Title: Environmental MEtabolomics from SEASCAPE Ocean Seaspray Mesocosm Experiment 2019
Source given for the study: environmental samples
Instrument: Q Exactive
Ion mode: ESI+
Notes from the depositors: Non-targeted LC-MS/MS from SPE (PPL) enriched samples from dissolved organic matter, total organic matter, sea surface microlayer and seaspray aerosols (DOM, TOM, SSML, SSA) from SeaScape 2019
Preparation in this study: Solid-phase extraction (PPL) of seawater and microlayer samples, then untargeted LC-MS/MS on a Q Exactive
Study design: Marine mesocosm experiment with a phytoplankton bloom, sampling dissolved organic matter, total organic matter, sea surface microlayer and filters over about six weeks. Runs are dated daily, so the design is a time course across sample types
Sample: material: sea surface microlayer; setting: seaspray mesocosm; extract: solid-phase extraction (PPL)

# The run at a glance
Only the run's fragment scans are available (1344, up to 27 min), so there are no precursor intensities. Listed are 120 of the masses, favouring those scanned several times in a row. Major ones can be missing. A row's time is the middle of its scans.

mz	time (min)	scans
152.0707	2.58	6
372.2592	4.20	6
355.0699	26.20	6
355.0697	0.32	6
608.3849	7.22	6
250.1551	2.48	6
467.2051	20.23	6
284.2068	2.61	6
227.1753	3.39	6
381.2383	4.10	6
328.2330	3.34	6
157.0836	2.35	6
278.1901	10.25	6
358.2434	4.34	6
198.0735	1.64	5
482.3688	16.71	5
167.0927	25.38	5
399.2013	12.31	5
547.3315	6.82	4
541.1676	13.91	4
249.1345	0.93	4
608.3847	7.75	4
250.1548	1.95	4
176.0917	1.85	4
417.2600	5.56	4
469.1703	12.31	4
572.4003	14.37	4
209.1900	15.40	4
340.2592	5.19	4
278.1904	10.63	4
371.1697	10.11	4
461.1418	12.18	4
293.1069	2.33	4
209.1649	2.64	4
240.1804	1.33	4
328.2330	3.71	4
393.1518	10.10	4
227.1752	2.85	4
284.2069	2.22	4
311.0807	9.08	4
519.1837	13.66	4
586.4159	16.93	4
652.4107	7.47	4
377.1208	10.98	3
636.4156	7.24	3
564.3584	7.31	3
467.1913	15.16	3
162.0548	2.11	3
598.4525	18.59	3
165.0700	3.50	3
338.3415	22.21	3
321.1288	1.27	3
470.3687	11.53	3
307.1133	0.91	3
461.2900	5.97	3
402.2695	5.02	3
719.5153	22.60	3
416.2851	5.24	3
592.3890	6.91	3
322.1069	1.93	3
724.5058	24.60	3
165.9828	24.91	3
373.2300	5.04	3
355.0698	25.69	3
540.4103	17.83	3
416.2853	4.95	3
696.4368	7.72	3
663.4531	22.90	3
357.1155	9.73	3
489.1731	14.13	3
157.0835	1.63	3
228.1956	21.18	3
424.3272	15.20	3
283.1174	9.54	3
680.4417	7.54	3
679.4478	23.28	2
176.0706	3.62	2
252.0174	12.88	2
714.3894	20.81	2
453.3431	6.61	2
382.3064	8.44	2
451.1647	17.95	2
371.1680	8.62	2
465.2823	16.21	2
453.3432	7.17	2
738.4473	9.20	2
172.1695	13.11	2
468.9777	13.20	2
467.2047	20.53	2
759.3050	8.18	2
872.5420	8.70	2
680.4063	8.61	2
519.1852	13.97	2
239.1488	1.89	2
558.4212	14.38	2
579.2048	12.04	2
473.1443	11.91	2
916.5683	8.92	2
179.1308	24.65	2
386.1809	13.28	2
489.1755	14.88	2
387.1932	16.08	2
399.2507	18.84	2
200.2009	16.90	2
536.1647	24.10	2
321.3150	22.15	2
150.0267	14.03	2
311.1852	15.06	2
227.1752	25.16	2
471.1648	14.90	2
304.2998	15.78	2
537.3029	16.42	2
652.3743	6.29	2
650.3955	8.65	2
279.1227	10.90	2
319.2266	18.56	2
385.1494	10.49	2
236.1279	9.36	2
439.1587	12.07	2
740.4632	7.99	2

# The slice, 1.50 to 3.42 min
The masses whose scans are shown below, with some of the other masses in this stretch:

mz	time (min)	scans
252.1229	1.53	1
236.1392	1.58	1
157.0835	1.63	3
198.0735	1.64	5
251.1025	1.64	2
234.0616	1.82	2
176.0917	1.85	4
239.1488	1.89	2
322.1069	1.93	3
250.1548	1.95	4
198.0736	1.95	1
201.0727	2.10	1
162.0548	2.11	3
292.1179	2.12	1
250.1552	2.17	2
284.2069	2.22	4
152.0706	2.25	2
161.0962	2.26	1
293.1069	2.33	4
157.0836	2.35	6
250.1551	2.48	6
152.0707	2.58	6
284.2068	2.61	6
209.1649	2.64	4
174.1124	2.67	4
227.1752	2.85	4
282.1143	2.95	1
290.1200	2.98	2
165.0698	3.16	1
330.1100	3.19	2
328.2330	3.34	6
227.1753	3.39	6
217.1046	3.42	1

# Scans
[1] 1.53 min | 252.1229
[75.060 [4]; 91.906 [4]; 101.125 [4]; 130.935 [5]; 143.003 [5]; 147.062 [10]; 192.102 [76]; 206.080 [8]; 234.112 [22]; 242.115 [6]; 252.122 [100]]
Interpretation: C13H18NO4+; most likely C13H17NO4 as [M+H]+. No structure assigned. Confidence 0.80.
Ranked candidates for C13H17NO4 [M+H]+: COc1cc2c(cc1OC)C(CC(=O)O)NCC2 (28%) | COC(=O)C1Cc2cc(OC)c(OC)cc2CN1 (4%) | something else (68%)
Assigned peaks: 192.102: C11H14NO2+ | 206.080: C11H12NO3+ | 234.112: C13H16NO3+ | 252.122: precursor

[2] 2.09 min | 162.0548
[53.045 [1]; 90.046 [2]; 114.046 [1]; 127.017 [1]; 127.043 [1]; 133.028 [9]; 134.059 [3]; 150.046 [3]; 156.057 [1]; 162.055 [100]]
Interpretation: The ion is C9H8NO2+. Confidence 0.98.
Ranked candidates: 2-(methylcarbamoyl)benzoic acid, CNC(=O)c1ccccc1C(=O)O as [M+H-H2O]+ (7%) | N-Methylphthalimide, CN1C(=O)c2ccccc2C1=O as [M+H]+ (5%) | Hippuric acid, O=C(O)CNC(=O)c1ccccc1 as [M+H-H2O]+ (4%) | something else (84%)
Assigned peaks: 90.046: C7H6+• | 133.028: C8H5O2+ | 134.059: C8H8NO+ | 162.055: precursor

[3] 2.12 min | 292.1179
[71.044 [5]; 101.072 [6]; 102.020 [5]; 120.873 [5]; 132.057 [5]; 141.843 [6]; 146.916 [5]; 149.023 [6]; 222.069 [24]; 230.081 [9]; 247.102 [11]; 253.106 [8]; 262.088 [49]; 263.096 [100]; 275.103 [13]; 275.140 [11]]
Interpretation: Tentative composition C15H18NO5+. This ion alone may not settle the call. Much of the strong signal is not assigned to this ion.

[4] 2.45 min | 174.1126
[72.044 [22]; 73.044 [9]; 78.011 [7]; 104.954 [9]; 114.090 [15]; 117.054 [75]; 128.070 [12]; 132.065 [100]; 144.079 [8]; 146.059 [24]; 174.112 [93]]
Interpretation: The ion is C8H16NO3+. Confidence 0.98.
Ranked candidates for C8H15NO3 [M+H]+: methyl 2-propan-2-yl-1,2-oxazolidine-5-carboxylate, COC(=O)C1CCN(C(C)C)O1 (16%) | something else (84%)
Assigned peaks: 72.044: C3H6NO+ | 114.090: C6H12NO+ | 117.054: C5H9O3+ | 128.070: C6H10NO2+ | 132.065: C5H10NO3+ | 174.112: precursor

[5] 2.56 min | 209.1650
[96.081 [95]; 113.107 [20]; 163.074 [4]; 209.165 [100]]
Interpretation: The ion is C12H21N2O+. Confidence 0.99.
Ranked candidates for C12H20N2O [M+H]+: 1-(3,4,5,6-tetrahydro-2H-azepin-7-yl)azepan-2-one, O=C1CCCCCN1C1=NCCCCC1 (12%) | something else (88%)
Assigned peaks: 96.081: C6H10N+ | 113.107: C6H13N2+ | 209.165: precursor

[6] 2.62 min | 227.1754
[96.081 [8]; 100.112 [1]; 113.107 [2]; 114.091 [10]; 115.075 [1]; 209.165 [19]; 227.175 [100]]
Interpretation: The ion is C12H23N2O2+. Confidence 0.99.
Assigned peaks: 96.081: C6H10N+ | 100.112: C6H14N+ | 113.107: C6H13N2+ | 114.091: C6H12NO+ | 115.075: C6H11O2+ | 209.165: C12H21N2O+ | 227.175: precursor

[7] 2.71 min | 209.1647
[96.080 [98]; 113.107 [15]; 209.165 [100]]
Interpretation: The ion is C12H21N2O+. Confidence 0.99.
Ranked candidates for C12H20N2O [M+H]+: 1-(3,4,5,6-tetrahydro-2H-azepin-7-yl)azepan-2-one, O=C1CCCCCN1C1=NCCCCC1 (12%) | something else (88%)
Assigned peaks: 96.080: C6H10N+ | 113.107: C6H13N2+ | 209.165: precursor

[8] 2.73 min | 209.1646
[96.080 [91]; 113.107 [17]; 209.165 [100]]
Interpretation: The ion is C12H21N2O+. Confidence 0.99.
Ranked candidates for C12H20N2O [M+H]+: 1-(3,4,5,6-tetrahydro-2H-azepin-7-yl)azepan-2-one, O=C1CCCCCN1C1=NCCCCC1 (12%) | something else (88%)
Assigned peaks: 96.080: C6H10N+ | 113.107: C6H13N2+ | 209.165: precursor

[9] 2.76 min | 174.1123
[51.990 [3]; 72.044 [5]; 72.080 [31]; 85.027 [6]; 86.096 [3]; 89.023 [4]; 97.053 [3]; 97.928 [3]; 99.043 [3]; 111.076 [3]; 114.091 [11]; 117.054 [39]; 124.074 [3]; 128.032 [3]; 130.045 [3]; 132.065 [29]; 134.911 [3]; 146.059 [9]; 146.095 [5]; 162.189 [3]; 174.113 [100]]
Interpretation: The ion is C8H16NO3+. Confidence 0.98.
Ranked candidates for C8H15NO3 [M+H]+: methyl 2-propan-2-yl-1,2-oxazolidine-5-carboxylate, COC(=O)C1CCN(C(C)C)O1 (16%) | something else (84%)
Assigned peaks: 72.044: C3H6NO+ | 72.080: C4H10N+ | 85.027: C4H5O2+ | 86.096: C5H12N+ | 89.023: C3H5O3+ | 99.043: C5H7O2+ | 114.091: C6H12NO+ | 117.054: C5H9O3+ | 124.074: C7H10NO+ | 132.065: C5H10NO3+ | 174.113: precursor

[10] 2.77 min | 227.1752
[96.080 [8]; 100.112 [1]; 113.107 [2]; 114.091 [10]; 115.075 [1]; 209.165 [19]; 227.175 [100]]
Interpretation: The ion is C12H23N2O2+. Confidence 0.99.
Assigned peaks: 96.080: C6H10N+ | 100.112: C6H14N+ | 113.107: C6H13N2+ | 114.091: C6H12NO+ | 115.075: C6H11O2+ | 209.165: C12H21N2O+ | 227.175: precursor

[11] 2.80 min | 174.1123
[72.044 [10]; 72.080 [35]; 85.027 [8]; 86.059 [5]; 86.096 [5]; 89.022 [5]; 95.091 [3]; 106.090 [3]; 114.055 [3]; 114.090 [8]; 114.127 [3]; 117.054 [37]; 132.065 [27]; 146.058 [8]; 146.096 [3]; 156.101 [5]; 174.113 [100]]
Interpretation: The ion is C8H16NO3+. Confidence 0.98.
Ranked candidates for C8H15NO3 [M+H]+: methyl 2-propan-2-yl-1,2-oxazolidine-5-carboxylate, COC(=O)C1CCN(C(C)C)O1 (16%) | something else (84%)
Assigned peaks: 72.044: C3H6NO+ | 72.080: C4H10N+ | 85.027: C4H5O2+ | 86.096: C5H12N+ | 89.022: C3H5O3+ | 114.055: C5H8NO2+ | 114.090: C6H12NO+ | 117.054: C5H9O3+ | 132.065: C5H10NO3+ | 174.113: precursor

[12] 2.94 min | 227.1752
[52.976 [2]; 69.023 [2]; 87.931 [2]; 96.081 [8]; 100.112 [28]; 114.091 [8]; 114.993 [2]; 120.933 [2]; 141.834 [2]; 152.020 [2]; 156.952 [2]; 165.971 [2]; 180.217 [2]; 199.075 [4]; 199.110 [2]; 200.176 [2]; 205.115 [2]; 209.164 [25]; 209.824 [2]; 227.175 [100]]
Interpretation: C12H23N2O2+; most likely C12H22N2O2 as [M+H]+. No structure assigned. A better scan would help confirm this. Confidence 0.78.
Assigned peaks: 96.081: C6H10N+ | 100.112: C6H14N+ | 114.091: C6H12NO+ | 209.164: C12H21N2O+ | 227.175: precursor

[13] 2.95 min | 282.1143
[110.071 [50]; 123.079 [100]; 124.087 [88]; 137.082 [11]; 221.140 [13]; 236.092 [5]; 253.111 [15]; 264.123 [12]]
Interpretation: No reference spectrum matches. No confident formula. Low-mass fragments fit 137.082 C6H9N4+.

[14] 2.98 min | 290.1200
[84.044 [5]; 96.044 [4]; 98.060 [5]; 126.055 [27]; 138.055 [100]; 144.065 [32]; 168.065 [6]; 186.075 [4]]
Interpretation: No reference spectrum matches. Candidate ion formulas, none certain: C10H21NNaO7+, score 0.26. Low-mass fragments fit 138.055 C7H8NO2+, 126.055 C6H8NO2+, 84.044 C4H6NO+.

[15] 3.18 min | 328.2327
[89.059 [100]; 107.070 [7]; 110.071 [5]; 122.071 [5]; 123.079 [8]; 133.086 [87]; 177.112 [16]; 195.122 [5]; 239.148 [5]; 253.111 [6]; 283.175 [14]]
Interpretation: C14H34NO7+; most likely C14H30O7 as [M+NH4]+. No structure assigned. Confidence 0.93. Likely class: Organooxygen compounds.
Ranked candidates for C14H30O7 [M+NH4]+: CCOCCOCCOCCOCCOCCOCCO (48%) | CCC(O)COCCOCCOCCOCCOCCO (3%) | something else (49%)
Assigned peaks: 89.059: C4H9O2+ | 107.070: C4H11O3+ | 123.079: C8H11O+ | 133.086: C6H13O3+ | 177.112: C8H17O4+ | 195.122: C8H19O5+ | 239.148: C10H23O6+ | 283.175: C12H27O7+

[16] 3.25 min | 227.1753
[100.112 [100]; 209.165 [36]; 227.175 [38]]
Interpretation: The ion is C12H23N2O2+. Confidence 1.00.
Assigned peaks: 100.112: C6H14N+ | 209.165: C12H21N2O+ | 227.175: precursor

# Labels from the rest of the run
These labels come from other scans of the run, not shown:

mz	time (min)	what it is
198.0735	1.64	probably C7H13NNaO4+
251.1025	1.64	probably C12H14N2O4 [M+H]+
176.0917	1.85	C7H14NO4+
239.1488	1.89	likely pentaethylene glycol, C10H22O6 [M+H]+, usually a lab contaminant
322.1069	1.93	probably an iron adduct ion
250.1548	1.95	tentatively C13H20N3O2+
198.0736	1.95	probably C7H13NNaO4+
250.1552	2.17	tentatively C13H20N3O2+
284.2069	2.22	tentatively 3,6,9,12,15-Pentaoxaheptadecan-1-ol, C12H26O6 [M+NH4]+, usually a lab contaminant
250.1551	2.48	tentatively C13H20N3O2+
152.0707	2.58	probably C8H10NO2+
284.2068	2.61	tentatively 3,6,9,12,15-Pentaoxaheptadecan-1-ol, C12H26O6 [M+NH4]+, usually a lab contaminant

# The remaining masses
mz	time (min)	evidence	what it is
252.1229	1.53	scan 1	probably C13H17NO4 [M+H]+
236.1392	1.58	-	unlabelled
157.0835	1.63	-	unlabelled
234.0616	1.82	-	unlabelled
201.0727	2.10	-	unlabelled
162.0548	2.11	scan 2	C9H8NO2+
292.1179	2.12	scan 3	tentatively C15H18NO5+ (the spectrum may be mixed)
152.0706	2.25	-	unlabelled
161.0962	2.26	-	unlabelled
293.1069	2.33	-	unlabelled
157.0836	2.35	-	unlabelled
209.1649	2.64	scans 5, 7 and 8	C12H21N2O+
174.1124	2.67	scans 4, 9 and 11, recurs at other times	C8H16NO3+ (perhaps background, or a peak's tail)
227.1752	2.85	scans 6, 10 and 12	probably C12H22N2O2 [M+H]+
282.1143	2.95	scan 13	unlabelled
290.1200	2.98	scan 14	unlabelled
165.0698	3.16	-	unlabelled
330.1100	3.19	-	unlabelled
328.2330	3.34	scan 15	probably C14H30O7 [M+NH4]+, in a PEG-type series, so probably a contaminant
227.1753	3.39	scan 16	C12H23N2O2+
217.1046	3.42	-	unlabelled